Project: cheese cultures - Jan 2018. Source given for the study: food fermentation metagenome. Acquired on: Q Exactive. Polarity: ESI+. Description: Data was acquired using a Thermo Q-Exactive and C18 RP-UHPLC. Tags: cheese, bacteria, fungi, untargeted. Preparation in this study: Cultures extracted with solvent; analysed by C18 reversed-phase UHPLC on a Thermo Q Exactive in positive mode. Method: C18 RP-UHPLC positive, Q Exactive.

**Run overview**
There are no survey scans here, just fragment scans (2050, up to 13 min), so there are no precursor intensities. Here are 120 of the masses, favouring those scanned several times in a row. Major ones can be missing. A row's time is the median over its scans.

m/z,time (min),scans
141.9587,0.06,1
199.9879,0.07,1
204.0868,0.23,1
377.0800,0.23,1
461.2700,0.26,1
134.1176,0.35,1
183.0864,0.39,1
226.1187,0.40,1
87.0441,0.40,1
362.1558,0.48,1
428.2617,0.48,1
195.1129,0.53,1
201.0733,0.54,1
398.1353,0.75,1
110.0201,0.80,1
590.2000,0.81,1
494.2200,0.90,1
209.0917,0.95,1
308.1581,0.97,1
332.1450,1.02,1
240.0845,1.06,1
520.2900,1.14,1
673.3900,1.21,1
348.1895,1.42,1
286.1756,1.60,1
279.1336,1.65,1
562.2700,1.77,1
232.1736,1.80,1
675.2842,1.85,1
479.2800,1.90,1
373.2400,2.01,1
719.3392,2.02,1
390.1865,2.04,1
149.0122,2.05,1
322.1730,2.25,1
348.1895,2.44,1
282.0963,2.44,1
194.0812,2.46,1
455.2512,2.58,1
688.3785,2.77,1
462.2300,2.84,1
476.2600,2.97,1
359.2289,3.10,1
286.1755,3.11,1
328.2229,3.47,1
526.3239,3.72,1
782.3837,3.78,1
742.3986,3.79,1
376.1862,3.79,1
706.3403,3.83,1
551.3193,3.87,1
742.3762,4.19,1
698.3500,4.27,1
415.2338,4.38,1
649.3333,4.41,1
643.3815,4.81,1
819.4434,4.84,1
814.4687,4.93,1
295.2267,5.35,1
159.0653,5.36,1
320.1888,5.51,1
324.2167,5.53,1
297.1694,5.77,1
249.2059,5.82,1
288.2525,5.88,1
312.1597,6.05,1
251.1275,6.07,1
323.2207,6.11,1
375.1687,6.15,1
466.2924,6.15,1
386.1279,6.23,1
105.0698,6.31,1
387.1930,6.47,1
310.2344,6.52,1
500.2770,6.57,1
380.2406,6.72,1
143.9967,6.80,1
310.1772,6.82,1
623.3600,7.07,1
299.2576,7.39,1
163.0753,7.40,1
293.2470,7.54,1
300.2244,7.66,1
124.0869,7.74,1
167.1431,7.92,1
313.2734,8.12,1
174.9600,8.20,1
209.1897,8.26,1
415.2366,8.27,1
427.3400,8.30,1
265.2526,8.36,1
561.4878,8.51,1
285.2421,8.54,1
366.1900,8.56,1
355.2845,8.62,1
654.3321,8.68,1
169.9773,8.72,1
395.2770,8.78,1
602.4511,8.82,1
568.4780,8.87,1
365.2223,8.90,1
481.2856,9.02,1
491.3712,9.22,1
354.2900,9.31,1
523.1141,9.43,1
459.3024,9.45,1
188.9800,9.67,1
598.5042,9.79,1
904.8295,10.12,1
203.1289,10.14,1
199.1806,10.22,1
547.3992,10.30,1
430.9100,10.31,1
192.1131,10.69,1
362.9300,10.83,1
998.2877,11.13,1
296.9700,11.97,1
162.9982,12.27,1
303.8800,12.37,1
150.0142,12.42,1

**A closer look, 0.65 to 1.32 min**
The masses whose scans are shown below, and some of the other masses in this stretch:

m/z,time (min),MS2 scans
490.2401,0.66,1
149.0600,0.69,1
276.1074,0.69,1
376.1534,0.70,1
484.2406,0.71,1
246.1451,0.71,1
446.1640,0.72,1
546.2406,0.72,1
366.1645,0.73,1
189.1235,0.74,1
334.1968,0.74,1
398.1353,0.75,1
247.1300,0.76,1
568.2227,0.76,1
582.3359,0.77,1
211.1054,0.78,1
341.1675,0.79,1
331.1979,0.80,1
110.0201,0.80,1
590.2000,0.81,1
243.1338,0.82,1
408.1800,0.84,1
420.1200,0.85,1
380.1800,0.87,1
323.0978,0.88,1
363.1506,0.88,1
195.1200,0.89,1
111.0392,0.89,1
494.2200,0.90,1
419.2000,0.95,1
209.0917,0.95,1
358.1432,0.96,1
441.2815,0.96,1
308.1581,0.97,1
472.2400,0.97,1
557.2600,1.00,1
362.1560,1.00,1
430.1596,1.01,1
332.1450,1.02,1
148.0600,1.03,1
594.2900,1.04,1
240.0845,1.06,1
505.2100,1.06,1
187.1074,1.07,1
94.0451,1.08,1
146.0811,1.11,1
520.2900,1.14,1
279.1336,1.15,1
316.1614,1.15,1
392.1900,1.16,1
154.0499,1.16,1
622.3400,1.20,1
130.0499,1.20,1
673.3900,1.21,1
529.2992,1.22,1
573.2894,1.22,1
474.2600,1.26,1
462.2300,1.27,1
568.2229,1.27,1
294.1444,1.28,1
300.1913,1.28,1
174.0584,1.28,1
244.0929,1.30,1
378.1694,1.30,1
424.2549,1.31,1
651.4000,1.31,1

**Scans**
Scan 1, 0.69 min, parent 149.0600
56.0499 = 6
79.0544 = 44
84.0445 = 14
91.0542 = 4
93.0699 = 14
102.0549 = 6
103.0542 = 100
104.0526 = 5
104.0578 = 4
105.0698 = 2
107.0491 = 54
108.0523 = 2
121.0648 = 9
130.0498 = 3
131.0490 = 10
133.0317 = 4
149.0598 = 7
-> Likely formula C9H8O2 ([M+H]+, ion C9H9O2+).
Peaks: 79.0544: C6H7+ (C3H2O2 lost) | 93.0699: C7H9+ (C2O2 lost) | 103.0542: C8H7+ (CH2O2 lost) | 107.0491: C7H7O+ (C2H2O lost) | 121.0648: C8H9O+ (CO lost) | 131.0490: C9H7O+ (H2O lost) | 149.0598: C9H9O2+ (precursor)

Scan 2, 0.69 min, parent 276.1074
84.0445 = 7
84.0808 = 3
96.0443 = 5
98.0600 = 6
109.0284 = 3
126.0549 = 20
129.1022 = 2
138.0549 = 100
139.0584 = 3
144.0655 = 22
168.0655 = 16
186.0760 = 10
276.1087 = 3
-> The ion is C11H18NO7+. Class: Organooxygen compounds.
Peaks: 84.0445: C4H6NO+ (C7H12O6 lost) | 96.0443: C5H6NO+ (C6H12O6 lost) | 98.0600: C5H8NO+ (C6H10O6 lost) | 126.0549: C6H8NO2+ (C5H10O5 lost) | 138.0549: C7H8NO2+ (C4H10O5 lost) | 144.0655: C6H10NO3+ (C5H8O4 lost) | 168.0655: C8H10NO3+ (C3H8O4 lost) | 186.0760: C8H12NO4+ (C3H6O3 lost) | 276.1087: C11H18NO7+ (precursor)

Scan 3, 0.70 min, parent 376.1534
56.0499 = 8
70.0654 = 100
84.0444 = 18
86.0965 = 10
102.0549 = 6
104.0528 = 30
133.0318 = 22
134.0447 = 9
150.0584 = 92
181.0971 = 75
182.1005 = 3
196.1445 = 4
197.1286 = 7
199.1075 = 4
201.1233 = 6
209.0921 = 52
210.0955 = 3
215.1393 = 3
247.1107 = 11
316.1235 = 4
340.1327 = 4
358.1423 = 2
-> Likely formula C15H25N3O6S ([M+H]+, ion C15H26N3O6S+).
Possible structures for C15H25N3O6S [M+H]+ (probability): Glu-Pro-Met, CSCCC(NC(=O)C1CCCN1C(=O)C(N)CCC(=O)O)C(=O)O 11% | Glu-Met-Pro, CSCCC(NC(=O)C(N)CCC(=O)O)C(=O)N1CCCC1C(=O)O 10% | something else 79%
Peaks: 56.0499: C3H6N+ | 70.0654: C4H8N+ | 84.0444: C4H6NO+ | 86.0965: C5H12N+ | 102.0549: C4H8NO2+ | 104.0528: C4H10NS+ | 133.0318: C5H9O2S+ | 134.0447: C4H8NO4+ | 150.0584: C5H12NO2S+ | 181.0971: C9H13N2O2+ (C6H13NO4S lost) | 196.1445: C10H18N3O+ (C5H8O5S lost) | 197.1286: C10H17N2O2+ (C5H9NO4S lost) | 201.1233: C9H17N2O3+ (C6H9NO3S lost) | 209.0921: C10H13N2O3+ (C5H13NO3S lost) | 247.1107: C10H19N2O3S+ (C5H7NO3 lost)

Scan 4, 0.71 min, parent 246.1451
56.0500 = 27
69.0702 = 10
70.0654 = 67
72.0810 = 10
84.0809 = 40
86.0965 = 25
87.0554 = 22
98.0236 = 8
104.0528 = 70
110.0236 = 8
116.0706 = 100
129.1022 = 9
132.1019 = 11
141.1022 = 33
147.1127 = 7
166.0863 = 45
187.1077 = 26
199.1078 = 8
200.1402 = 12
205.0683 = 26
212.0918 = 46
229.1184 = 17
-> Likely formula C10H19N3O4 ([M+H]+, ion C10H20N3O4+). Class: Carboxylic acids and derivatives.
Possible structures for C10H19N3O4 [M+H]+ (probability): Asparaginyl-Isoleucine, CCC(C)C(NC(=O)C(N)CC(N)=O)C(=O)O 7% | Asn-Leu, CC(C)CC(NC(=O)C(N)CC(N)=O)C(=O)O 5% | something else 88%
Peaks: 56.0500: C3H6N+ (C7H14N2O4 lost) | 69.0702: C5H9+ (C5H11N3O4 lost) | 70.0654: C4H8N+ (C6H12N2O4 lost) | 72.0810: C4H10N+ (C6H10N2O4 lost) | 84.0809: C5H10N+ (C5H10N2O4 lost) | 86.0965: C5H12N+ (C5H8N2O4 lost) | 87.0554: C3H7N2O+ (C7H13NO3 lost) | 98.0236: C4H4NO2+ (C6H16N2O2 lost) | 110.0236: C5H4NO2+ | 116.0706: C5H10NO2+ (C5H10N2O2 lost) | 129.1022: C6H13N2O+ (C4H7NO3 lost) | 132.1019: C6H14NO2+ (C4H6N2O2 lost) | 141.1022: C7H13N2O+ (C3H7NO3 lost) | 147.1127: C6H15N2O2+ (C4H5NO2 lost) | 166.0863: C9H12NO2+ | 187.1077: C8H15N2O3+ (C2H5NO lost) | 199.1078: C9H15N2O3+ (CH5NO lost) | 200.1402: C9H18N3O2+ (CH2O2 lost) | 229.1184: C10H17N2O4+ (NH3 lost)

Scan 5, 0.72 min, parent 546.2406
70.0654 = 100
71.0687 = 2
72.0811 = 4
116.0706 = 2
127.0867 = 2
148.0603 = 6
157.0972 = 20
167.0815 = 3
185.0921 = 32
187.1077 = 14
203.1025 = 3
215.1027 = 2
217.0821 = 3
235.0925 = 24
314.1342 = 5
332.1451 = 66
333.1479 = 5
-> Likely formula C22H35N5O11 ([M+H]+, ion C22H36N5O11+). Class: Polypeptides.
Possible structures for C22H35N5O11 [M+H]+ (probability): CC(C)C(NC(=O)C(N)CC(=O)O)C(=O)N1CCCC1C(=O)NC(CO)C(=O)NC(CCC(=O)O)C(=O)O (in silico) 22% | something else 78%
Peaks: 70.0654: C4H8N+ | 72.0811: C4H10N+ | 148.0603: C5H10NO4+ | 157.0972: C7H13N2O2+ | 185.0921: C8H13N2O3+ | 187.1077: C8H15N2O3+ | 235.0925: C8H15N2O6+ | 314.1342: C13H20N3O6+ | 332.1451: C13H22N3O7+

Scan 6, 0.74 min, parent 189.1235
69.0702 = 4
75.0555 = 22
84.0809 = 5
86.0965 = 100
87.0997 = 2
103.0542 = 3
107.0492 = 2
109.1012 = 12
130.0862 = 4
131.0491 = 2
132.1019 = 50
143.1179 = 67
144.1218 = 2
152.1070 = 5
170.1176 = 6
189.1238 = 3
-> [M+H]+ of Gly-Ile (C8H16N2O3); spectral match. CCC(C)C(N=C(O)CN)C(=O)O No standard was run, so an isomer is possible. (Organic acids and derivatives / Carboxylic acids and derivatives).
Peaks: 69.0702: C5H9+ (C3H8N2O3 lost) | 75.0555: C2H7N2O+ (C6H10O2 lost) | 86.0965: C5H12N+ (C3H5NO3 lost) | 132.1019: C6H14NO2+ (C2H3NO lost) | 143.1179: C7H15N2O+ (CH2O2 lost) | 189.1238: C8H17N2O3+ (precursor)

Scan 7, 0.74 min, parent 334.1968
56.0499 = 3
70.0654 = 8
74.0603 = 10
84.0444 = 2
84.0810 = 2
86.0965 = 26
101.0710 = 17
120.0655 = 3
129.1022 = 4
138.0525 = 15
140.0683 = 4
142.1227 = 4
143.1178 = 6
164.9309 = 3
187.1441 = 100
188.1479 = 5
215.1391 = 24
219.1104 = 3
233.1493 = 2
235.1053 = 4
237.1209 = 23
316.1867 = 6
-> Likely formula C14H27N3O6 ([M+H]+, ion C14H28N3O6+). Class: Polypeptides.
Possible structures for C14H27N3O6 [M+H]+ (probability): Thr-Leu-Thr, CC(C)CC(NC(=O)C(N)C(C)O)C(=O)NC(C(=O)O)C(C)O 19% | Thr-Ile-Thr, CCC(C)C(NC(=O)C(N)C(C)O)C(=O)NC(C(=O)O)C(C)O 11% | something else 70%
Peaks: 70.0654: C4H8N+ | 74.0603: C3H8NO+ | 86.0965: C5H12N+ | 101.0710: C4H9N2O+ | 142.1227: C8H16NO+ (C6H12N2O5 lost) | 143.1178: C7H15N2O+ (C7H13NO5 lost) | 187.1441: C9H19N2O2+ (C5H9NO4 lost) | 215.1391: C10H19N2O3+ (C4H9NO3 lost) | 316.1867: C14H26N3O5+ (H2O lost)

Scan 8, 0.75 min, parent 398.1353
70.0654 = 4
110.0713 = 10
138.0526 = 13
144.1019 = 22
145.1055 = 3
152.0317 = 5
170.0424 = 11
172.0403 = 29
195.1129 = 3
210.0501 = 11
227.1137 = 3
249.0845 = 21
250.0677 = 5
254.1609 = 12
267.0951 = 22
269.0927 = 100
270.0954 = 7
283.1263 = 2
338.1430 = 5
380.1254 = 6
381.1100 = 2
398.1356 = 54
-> Appears at about the same time as scan 3, and the two masses fit one molecule, C15H25N3O6S, as [M+H]+ there and [M+Na]+ here. [M+Na]+ of C15H25N3O6S; a weak lead is Glu-Pro-Met, CSCCC(NC(=O)C1CCCN1C(=O)C(N)CCC(=O)O)C(=O)O or something close to it.
Peaks: 70.0654: C4H8N+ | 110.0713: C5H8N3+ | 138.0526: C5H9NNaO2+ | 144.1019: C7H14NO2+ | 152.0317: C5H7NNaO3+ | 170.0424: C5H9NNaO4+ | 249.0845: C10H14N2NaO4+ (C5H11NO2S lost) | 250.0677: C10H13NNaO5+ (C5H12N2OS lost) | 267.0951: C10H16N2NaO5+ (C5H9NOS lost) | 269.0927: C10H18N2NaO3S+ (C5H7NO3 lost) | 380.1254: C15H23N3NaO5S+ (H2O lost) | 398.1356: C15H25N3NaO6S+ (precursor)

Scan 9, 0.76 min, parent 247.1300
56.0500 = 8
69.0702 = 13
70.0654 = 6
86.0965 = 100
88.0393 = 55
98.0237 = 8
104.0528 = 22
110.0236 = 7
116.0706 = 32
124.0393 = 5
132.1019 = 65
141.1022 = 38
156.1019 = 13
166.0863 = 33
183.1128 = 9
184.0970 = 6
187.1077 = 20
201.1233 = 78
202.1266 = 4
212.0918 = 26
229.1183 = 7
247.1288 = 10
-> Level 2: aspartylleucine | C10H18N2O5 | [M+H]+ | CC(C)CC(NC(=O)C(N)CC(=O)O)C(=O)O A positional isomer or stereoisomer could give the same spectrum.
Peaks: 56.0500: C3H6N+ (C7H13NO5 lost) | 69.0702: C5H9+ (C5H10N2O5 lost) | 70.0654: C4H8N+ (C6H11NO5 lost) | 86.0965: C5H12N+ (C5H7NO5 lost) | 88.0393: C3H6NO2+ (C7H13NO3 lost) | 98.0237: C4H4NO2+ (C6H15NO3 lost) | 110.0236: C5H4NO2+ | 116.0706: C5H10NO2+ (C5H9NO3 lost) | 124.0393: C6H6NO2+ | 132.1019: C6H14NO2+ (C4H5NO3 lost) | 141.1022: C7H13N2O+ (C3H6O4 lost) | 156.1019: C8H14NO2+ (C2H5NO3 lost) | 166.0863: C9H12NO2+ | 183.1128: C9H15N2O2+ (CH2O2 + H2O lost) | 184.0970: C9H14NO3+ (CH5NO2 lost) | 187.1077: C8H15N2O3+ (C2H4O2 lost) | 201.1233: C9H17N2O3+ (CH2O2 lost) | 212.0918: C10H14NO4+ (H2O + NH3 lost) | 229.1183: C10H17N2O4+ (H2O lost) | 247.1288: C10H19N2O5+ (precursor)

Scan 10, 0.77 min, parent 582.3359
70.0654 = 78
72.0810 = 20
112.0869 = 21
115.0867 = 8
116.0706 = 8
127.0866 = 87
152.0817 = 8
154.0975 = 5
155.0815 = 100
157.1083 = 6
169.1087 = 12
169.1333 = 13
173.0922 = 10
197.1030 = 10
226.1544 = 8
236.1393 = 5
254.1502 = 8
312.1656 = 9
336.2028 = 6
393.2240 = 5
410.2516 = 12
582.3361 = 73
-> Likely formula C25H43N9O7 ([M+H]+, ion C25H44N9O7+).
Peaks: 70.0654: C4H8N+ | 72.0810: C4H10N+ | 112.0869: C5H10N3+ | 115.0867: C5H11N2O+ | 116.0706: C5H10NO2+ | 127.0866: C6H11N2O+ | 152.0817: C7H10N3O+ | 154.0975: C7H12N3O+ | 155.0815: C7H11N2O2+ | 157.1083: C6H13N4O+ | 169.1087: C7H13N4O+ | 169.1333: C9H17N2O+ | 173.0922: C7H13N2O3+ | 197.1030: C8H13N4O2+ | 226.1544: C11H20N3O2+ | 236.1393: C12H18N3O2+ | 254.1502: C12H20N3O3+ | 312.1656: C13H22N5O4+ | 393.2240: C18H29N6O4+ (C7H15N3O3 lost) | 410.2516: C18H32N7O4+ (C7H12N2O3 lost) | 582.3361: C25H44N9O7+ (precursor)

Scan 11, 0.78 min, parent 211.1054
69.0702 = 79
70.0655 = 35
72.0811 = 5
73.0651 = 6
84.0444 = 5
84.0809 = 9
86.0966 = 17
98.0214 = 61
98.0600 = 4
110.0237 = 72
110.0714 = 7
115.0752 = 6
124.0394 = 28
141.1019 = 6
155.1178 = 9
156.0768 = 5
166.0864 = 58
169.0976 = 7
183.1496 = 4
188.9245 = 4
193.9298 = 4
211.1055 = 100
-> Comes out with scan 6, and together they fit one molecule, C8H16N2O3, as [M+H]+ there and [M+Na]+ here. That would make the ion C8H16N2NaO3+.
Peaks: 69.0702: C5H9+ (C3H7N2NaO3 lost) | 70.0655: C4H8N+ (C4H8NNaO3 lost) | 72.0811: C4H10N+ (C4H6NNaO3 lost) | 73.0651: C4H9O+ (C4H7N2NaO2 lost) | 84.0444: C4H6NO+ (C4H10NNaO2 lost) | 84.0809: C5H10N+ (C3H6NNaO3 lost) | 86.0966: C5H12N+ (C3H4NNaO3 lost) | 98.0214: C2H5NNaO2+ (C6H11NO lost) | 98.0600: C5H8NO+ (C3H8NNaO2 lost) | 110.0237: C5H4NO2+ | 115.0752: C6H11O2+ (C2H5N2NaO lost) | 124.0394: C6H6NO2+ | 141.1019: C7H13N2O+ (CH3NaO2 lost) | 169.0976: C8H13N2O2+ | 211.1055: C8H16N2NaO3+ (precursor)

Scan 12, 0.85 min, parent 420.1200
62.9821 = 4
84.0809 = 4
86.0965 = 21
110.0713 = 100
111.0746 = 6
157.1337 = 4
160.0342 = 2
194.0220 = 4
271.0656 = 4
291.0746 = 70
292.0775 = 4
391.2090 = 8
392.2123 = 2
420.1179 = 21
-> Tentative formulas, best first: C12H27N3O9PS+ 0.54. If right, neutral C12H26N3O9PS, [M+H]+. Assuming C12H27N3O9PS+: assigned ions: 110.0713 C5H8N3+, 86.0965 C5H12N+, 84.0809 C5H10N+.

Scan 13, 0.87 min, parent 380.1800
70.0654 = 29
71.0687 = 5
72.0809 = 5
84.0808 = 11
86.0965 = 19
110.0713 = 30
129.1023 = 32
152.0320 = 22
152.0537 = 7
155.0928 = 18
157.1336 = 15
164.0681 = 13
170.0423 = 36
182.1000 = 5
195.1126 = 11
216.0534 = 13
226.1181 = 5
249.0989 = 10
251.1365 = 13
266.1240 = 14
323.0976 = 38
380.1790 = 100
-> Neutral losses: C5H7NO3 to 251.1365. Low-mass fragments fit 157.1336 C8H17N2O+, 155.0928 C6H11N4O+, 129.1023 C6H13N2O+, 110.0713 C5H8N3+, 86.0965 C5H12N+, 84.0808 C5H10N+, 72.0809 C4H10N+, 70.0654 C4H8N+.

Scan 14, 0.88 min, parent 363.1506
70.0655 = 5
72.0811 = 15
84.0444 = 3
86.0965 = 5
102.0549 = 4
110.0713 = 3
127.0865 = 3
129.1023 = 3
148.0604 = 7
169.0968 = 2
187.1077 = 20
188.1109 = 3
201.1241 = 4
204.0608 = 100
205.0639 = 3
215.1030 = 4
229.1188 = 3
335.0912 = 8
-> Low-mass fragments fit 86.0965 C5H12N+, 72.0811 C4H10N+.

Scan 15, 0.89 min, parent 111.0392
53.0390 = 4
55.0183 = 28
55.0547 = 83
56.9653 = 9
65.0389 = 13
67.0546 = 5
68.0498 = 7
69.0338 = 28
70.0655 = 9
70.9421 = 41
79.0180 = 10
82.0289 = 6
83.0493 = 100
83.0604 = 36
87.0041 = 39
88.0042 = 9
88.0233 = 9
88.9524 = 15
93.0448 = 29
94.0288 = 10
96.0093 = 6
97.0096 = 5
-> No annotation.

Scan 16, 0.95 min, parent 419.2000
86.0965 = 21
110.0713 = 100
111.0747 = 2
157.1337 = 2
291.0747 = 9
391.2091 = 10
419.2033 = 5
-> Low-mass fragments fit 110.0713 C5H8N3+, 86.0965 C5H12N+.

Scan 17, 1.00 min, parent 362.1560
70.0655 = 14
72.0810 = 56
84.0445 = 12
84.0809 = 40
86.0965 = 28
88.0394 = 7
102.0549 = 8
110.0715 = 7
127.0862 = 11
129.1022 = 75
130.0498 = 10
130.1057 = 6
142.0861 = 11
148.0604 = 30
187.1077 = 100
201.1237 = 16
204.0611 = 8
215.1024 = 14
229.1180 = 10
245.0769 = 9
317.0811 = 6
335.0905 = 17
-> Likely formula C14H23N3O8 ([M+H]+, ion C14H24N3O8+).
Possible structures for C14H23N3O8 [M+H]+ (probability): Val-Asp-Glu, CC(C)C(N)C(=O)NC(CC(=O)O)C(=O)NC(CCC(=O)O)C(=O)O 16% | Asp-Val-Glu, CC(C)C(NC(=O)C(N)CC(=O)O)C(=O)NC(CCC(=O)O)C(=O)O 9% | Val-Glu-Asp, CC(C)C(N)C(=O)NC(CCC(=O)O)C(=O)NC(CC(=O)O)C(=O)O 5% | CC(C)C(NC(=O)CC(N)C(=O)O)C(=O)NC(CCC(=O)O)C(=O)O (in silico) 3% | something else 67%
Peaks: 70.0655: C4H8N+ | 72.0810: C4H10N+ | 84.0445: C4H6NO+ | 84.0809: C5H10N+ | 86.0965: C5H12N+ | 88.0394: C3H6NO2+ | 102.0549: C4H8NO2+ | 110.0715: C5H8N3+ | 127.0862: C6H11N2O+ | 129.1022: C6H13N2O+ | 130.0498: C5H8NO3+ | 142.0861: C7H12NO2+ | 148.0604: C5H10NO4+ | 187.1077: C8H15N2O3+ (C6H9NO5 lost) | 201.1237: C9H17N2O3+ (C5H7NO5 lost) | 204.0611: C6H10N3O5+ (C8H14O3 lost) | 215.1024: C9H15N2O4+ (C5H9NO4 lost) | 229.1180: C10H17N2O4+ (C4H7NO4 lost) | 245.0769: C9H13N2O6+ (C5H11NO2 lost)

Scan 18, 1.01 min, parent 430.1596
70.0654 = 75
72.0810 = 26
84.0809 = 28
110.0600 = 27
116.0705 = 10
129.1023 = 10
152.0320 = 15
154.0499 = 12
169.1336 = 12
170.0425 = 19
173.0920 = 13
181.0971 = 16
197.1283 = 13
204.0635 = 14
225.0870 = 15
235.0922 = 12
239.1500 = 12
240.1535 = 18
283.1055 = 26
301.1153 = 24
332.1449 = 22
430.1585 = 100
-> [M+Na]+ of C19H25N3O7; a weak lead is Tyr-Pro-Glu, NC(Cc1ccc(O)cc1)C(=O)N1CCCC1C(=O)NC(CCC(=O)O)C(=O)O or something close to it. This ion alone may not settle the call.
Peaks: 70.0654: C4H8N+ | 72.0810: C4H10N+ | 84.0809: C5H10N+ | 110.0600: C6H8NO+ | 116.0705: C5H10NO2+ | 129.1023: C6H13N2O+ | 152.0320: C5H7NNaO3+ | 154.0499: C7H8NO3+ | 169.1336: C9H17N2O+ | 170.0425: C5H9NNaO4+ | 173.0920: C7H13N2O3+ | 181.0971: C9H13N2O2+ | 197.1283: C10H17N2O2+ | 204.0635: C9H11NNaO3+ | 225.0870: C10H13N2O4+ | 235.0922: C8H15N2O6+ (C11H10NNaO lost) | 283.1055: C14H16N2NaO3+ (C5H9NO4 lost) | 301.1153: C14H18N2NaO4+ (C5H7NO3 lost) | 332.1449: C13H22N3O7+ (C6H3Na lost) | 430.1585: C19H25N3NaO7+ (precursor)

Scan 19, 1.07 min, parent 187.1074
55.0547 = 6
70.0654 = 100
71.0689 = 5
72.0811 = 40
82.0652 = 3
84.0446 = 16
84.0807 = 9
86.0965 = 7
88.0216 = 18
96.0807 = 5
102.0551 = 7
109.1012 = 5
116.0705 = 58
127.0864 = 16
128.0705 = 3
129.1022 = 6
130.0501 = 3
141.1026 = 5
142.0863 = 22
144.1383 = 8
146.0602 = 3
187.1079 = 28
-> The ion is C8H15N2O3+. Class: Carboxylic acids and derivatives.
Peaks: 55.0547: C4H7+ (C4H8N2O3 lost) | 70.0654: C4H8N+ (C4H7NO3 lost) | 72.0811: C4H10N+ (C4H5NO3 lost) | 84.0446: C4H6NO+ (C4H9NO2 lost) | 84.0807: C5H10N+ (C3H5NO3 lost) | 86.0965: C5H12N+ (C3H3NO3 lost) | 96.0807: C6H10N+ (C2H5NO3 lost) | 102.0551: C4H8NO2+ (C4H7NO lost) | 116.0705: C5H10NO2+ (C3H5NO lost) | 127.0864: C6H11N2O+ (C2H4O2 lost) | 129.1022: C6H13N2O+ (C2H2O2 lost) | 141.1026: C7H13N2O+ (CH2O2 lost) | 142.0863: C7H12NO2+ (CH3NO lost) | 187.1079: C8H15N2O3+ (precursor)

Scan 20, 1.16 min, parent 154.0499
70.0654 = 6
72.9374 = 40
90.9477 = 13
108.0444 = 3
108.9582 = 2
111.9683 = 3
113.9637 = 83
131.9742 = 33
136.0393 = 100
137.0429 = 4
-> Tentatively 5-Aminosalicylic acid, Nc1ccc(O)c(C(=O)O)c1 (C7H7NO3, [M+H]+). Some main peaks are unassigned, so the spectrum may be mixed.

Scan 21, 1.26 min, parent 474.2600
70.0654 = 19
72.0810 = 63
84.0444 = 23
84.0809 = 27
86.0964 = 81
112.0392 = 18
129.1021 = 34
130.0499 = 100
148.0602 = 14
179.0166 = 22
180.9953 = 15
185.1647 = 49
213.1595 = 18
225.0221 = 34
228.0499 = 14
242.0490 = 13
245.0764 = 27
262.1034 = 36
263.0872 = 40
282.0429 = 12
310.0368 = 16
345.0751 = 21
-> Tentative formulas, best first: C25H36N3O6+ 0.16. Low-mass fragments fit 130.0499 C5H8NO3+, 129.1021 C6H13N2O+, 112.0392 C5H6NO2+, 86.0964 C5H12N+, 84.0809 C5H10N+, 84.0444 C4H6NO+, 72.0810 C4H10N+, 70.0654 C4H8N+.

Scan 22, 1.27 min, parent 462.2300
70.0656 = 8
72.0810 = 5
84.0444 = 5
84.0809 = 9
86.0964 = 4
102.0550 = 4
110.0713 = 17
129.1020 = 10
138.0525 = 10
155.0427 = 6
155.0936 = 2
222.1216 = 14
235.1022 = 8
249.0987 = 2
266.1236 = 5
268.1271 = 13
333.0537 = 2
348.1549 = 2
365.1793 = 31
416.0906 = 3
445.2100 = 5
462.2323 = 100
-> Low-mass fragments fit 129.1020 C6H13N2O+, 110.0713 C5H8N3+, 102.0550 C4H8NO2+, 86.0964 C5H12N+, 84.0809 C5H10N+, 84.0444 C4H6NO+, 72.0810 C4H10N+, 70.0656 C4H8N+.

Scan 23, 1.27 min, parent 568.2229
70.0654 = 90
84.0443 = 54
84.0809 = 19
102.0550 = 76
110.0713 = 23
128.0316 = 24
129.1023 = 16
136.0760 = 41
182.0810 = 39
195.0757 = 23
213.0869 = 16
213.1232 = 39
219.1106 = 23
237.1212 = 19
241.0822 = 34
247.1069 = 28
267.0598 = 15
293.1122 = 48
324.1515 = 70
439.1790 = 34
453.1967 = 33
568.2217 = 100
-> Neutral losses: C5H7NO3 to 439.1790. Low-mass fragments fit 136.0760 C8H10NO+, 129.1023 C6H13N2O+, 110.0713 C5H8N3+, 102.0550 C4H8NO2+, 84.0809 C5H10N+, 84.0443 C4H6NO+, 70.0654 C4H8N+.

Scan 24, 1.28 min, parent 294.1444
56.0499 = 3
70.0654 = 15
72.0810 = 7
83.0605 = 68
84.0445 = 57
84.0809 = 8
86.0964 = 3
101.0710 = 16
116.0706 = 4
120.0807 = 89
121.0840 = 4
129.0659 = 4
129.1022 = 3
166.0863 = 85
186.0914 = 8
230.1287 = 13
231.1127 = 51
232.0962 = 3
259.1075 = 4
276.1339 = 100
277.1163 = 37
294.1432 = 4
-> [M+H]+ of C14H19N3O4; a weak lead is Gln-Phe, NC(=O)CCC(N)C(=O)NC(Cc1ccccc1)C(=O)O or something close to it. Class: Carboxylic acids and derivatives.
Peaks: 70.0654: C4H8N+ | 72.0810: C4H10N+ | 83.0605: C4H7N2+ | 84.0445: C4H6NO+ | 84.0809: C5H10N+ | 101.0710: C4H9N2O+ (C10H11NO3 lost) | 120.0807: C8H10N+ (C6H10N2O4 lost) | 166.0863: C9H12NO2+ (C5H8N2O2 lost) | 186.0914: C12H12NO+ (C2H8N2O3 lost) | 230.1287: C13H16N3O+ (CH2O2 + H2O lost) | 231.1127: C13H15N2O2+ (CH5NO2 lost) | 259.1075: C14H15N2O3+ (H2O + NH3 lost) | 276.1339: C14H18N3O3+ (H2O lost) | 294.1432: C14H20N3O4+ (precursor)

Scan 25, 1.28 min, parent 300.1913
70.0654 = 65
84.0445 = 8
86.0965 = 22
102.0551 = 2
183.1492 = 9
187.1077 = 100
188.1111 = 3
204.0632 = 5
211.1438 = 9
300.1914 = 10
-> Likely formula C14H25N3O4 ([M+H]+, ion C14H26N3O4+).
Possible structures for C14H25N3O4 [M+H]+ (probability): Ile-Pro-Ala, CCC(C)C(N)C(=O)N1CCCC1C(=O)NC(C)C(=O)O 16% | Leu-Pro-Ala, CC(C)CC(N)C(=O)N1CCCC1C(=O)NC(C)C(=O)O 11% | something else 73%
Peaks: 70.0654: C4H8N+ | 84.0445: C4H6NO+ | 86.0965: C5H12N+ | 183.1492: C10H19N2O+ (C4H7NO3 lost) | 187.1077: C8H15N2O3+ (C6H11NO lost) | 211.1438: C11H19N2O2+ (C3H7NO2 lost) | 300.1914: C14H26N3O4+ (precursor)

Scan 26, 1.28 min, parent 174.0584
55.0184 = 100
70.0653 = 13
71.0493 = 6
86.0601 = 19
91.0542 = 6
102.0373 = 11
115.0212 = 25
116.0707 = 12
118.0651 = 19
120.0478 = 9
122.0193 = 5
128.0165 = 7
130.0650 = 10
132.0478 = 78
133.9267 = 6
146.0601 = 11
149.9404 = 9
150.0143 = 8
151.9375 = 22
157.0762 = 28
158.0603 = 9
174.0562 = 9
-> Ion formula probably C7H12NO2S+.
Possible structures for C7H11NO2S [M+H]+ (probability): S-(2-acetamidoethyl) prop-2-enethioate, C=CC(=O)SCCNC(C)=O 23% | something else 77%
Peaks: 55.0184: C3H3O+ (C4H9NOS lost) | 70.0653: C4H8N+ (C3H4O2S lost) | 71.0493: C4H7O+ (C3H5NOS lost) | 86.0601: C4H8NO+ (C3H4OS lost) | 91.0542: C7H7+ | 102.0373: C4H8NS+ (C3H4O2 lost) | 115.0212: C5H7OS+ (C2H5NO lost) | 116.0707: C5H10NO2+ (C2H2S lost) | 120.0478: C4H10NOS+ (C3H2O lost) | 128.0165: C5H6NOS+ (C2H6O lost) | 132.0478: C5H10NOS+ (C2H2O lost) | 174.0562: C7H12NO2S+ (precursor)

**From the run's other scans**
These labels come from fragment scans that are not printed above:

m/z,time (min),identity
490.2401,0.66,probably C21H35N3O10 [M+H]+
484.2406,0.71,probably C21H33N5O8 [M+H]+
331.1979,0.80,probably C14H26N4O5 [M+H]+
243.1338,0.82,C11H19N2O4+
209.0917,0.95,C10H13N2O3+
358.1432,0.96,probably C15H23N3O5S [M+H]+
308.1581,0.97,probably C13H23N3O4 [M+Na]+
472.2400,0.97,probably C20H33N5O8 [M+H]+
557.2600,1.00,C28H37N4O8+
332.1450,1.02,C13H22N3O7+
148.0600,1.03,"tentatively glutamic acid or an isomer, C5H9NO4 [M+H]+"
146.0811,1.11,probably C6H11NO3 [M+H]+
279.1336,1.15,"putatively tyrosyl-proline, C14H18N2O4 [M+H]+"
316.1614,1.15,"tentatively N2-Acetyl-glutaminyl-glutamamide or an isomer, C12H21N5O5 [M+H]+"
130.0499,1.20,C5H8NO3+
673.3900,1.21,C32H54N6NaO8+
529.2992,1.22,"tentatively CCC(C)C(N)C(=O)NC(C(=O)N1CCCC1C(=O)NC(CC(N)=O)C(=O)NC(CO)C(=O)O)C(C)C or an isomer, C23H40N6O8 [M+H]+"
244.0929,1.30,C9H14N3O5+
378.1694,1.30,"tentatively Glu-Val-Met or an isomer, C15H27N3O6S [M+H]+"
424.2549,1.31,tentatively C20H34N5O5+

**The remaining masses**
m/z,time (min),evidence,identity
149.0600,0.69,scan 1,probably C9H8O2 [M+H]+
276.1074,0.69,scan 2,C11H18NO7+
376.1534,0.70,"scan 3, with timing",probably [M+H]+ of the molecule that gives 398.1353 (tentatively Glu-Pro-Met or an isomer)
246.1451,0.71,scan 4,probably C10H19N3O4 [M+H]+
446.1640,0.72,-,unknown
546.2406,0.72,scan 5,probably C22H35N5O11 [M+H]+
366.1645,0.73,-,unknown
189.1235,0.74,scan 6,"putatively Gly-Ile or an isomer, C8H16N2O3 [M+H]+"
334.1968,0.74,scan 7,probably C14H27N3O6 [M+H]+
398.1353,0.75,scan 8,"tentatively Glu-Pro-Met or an isomer, C15H25N3O6S [M+Na]+"
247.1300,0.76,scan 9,"putatively aspartylleucine or an isomer, C10H18N2O5 [M+H]+"
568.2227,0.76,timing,probably [M+Na]+ of the molecule that gives 546.2406 (C22H35N5O11)
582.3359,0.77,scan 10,probably C25H43N9O7 [M+H]+
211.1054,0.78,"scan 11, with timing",probably [M+Na]+ of the molecule that gives 189.1235 (putatively Gly-Ile or an isomer)
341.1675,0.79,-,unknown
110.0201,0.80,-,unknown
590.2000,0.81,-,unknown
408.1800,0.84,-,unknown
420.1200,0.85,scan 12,unknown
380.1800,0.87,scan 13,unknown
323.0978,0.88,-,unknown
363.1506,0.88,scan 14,unknown
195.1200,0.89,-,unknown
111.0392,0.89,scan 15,unknown
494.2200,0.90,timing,probably [M+Na]+ of the molecule that gives 472.2400 (C20H33N5O8)
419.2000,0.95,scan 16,unknown
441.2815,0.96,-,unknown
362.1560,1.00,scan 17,probably C14H23N3O8 [M+H]+
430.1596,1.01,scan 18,"tentatively Tyr-Pro-Glu or an isomer, C19H25N3O7 [M+Na]+"
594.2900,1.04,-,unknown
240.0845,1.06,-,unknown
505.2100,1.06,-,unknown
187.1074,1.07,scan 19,C8H15N2O3+
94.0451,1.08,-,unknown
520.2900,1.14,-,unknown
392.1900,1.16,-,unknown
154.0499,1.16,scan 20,"tentatively 5-Aminosalicylic acid, C7H7NO3 [M+H]+ (the spectrum may be mixed)"
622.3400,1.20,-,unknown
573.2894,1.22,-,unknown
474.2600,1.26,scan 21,unknown
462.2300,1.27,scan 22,unknown
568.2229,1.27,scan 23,unknown
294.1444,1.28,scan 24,"tentatively Gln-Phe or an isomer, C14H19N3O4 [M+H]+"
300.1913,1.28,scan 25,probably C14H25N3O4 [M+H]+
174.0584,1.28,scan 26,tentatively C7H12NO2S+
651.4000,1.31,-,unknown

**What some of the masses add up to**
- At 0.72 min, 2 masses probably come from one molecule, C22H35N5O11: 546.2406 [M+H]+ and 568.2227 [M+Na]+.
- At 0.74 min, 2 masses probably come from one molecule, putatively Gly-Ile or an isomer (C8H16N2O3): 189.1235 [M+H]+ and 211.1054 [M+Na]+.
- At 0.75 min, 2 masses probably come from one molecule, tentatively Glu-Pro-Met or an isomer (C15H25N3O6S): 398.1353 [M+Na]+ and 376.1534 [M+H]+.
- At 0.97 min, 2 masses probably come from one molecule, C20H33N5O8: 472.2400 [M+H]+ and 494.2200 [M+Na]+.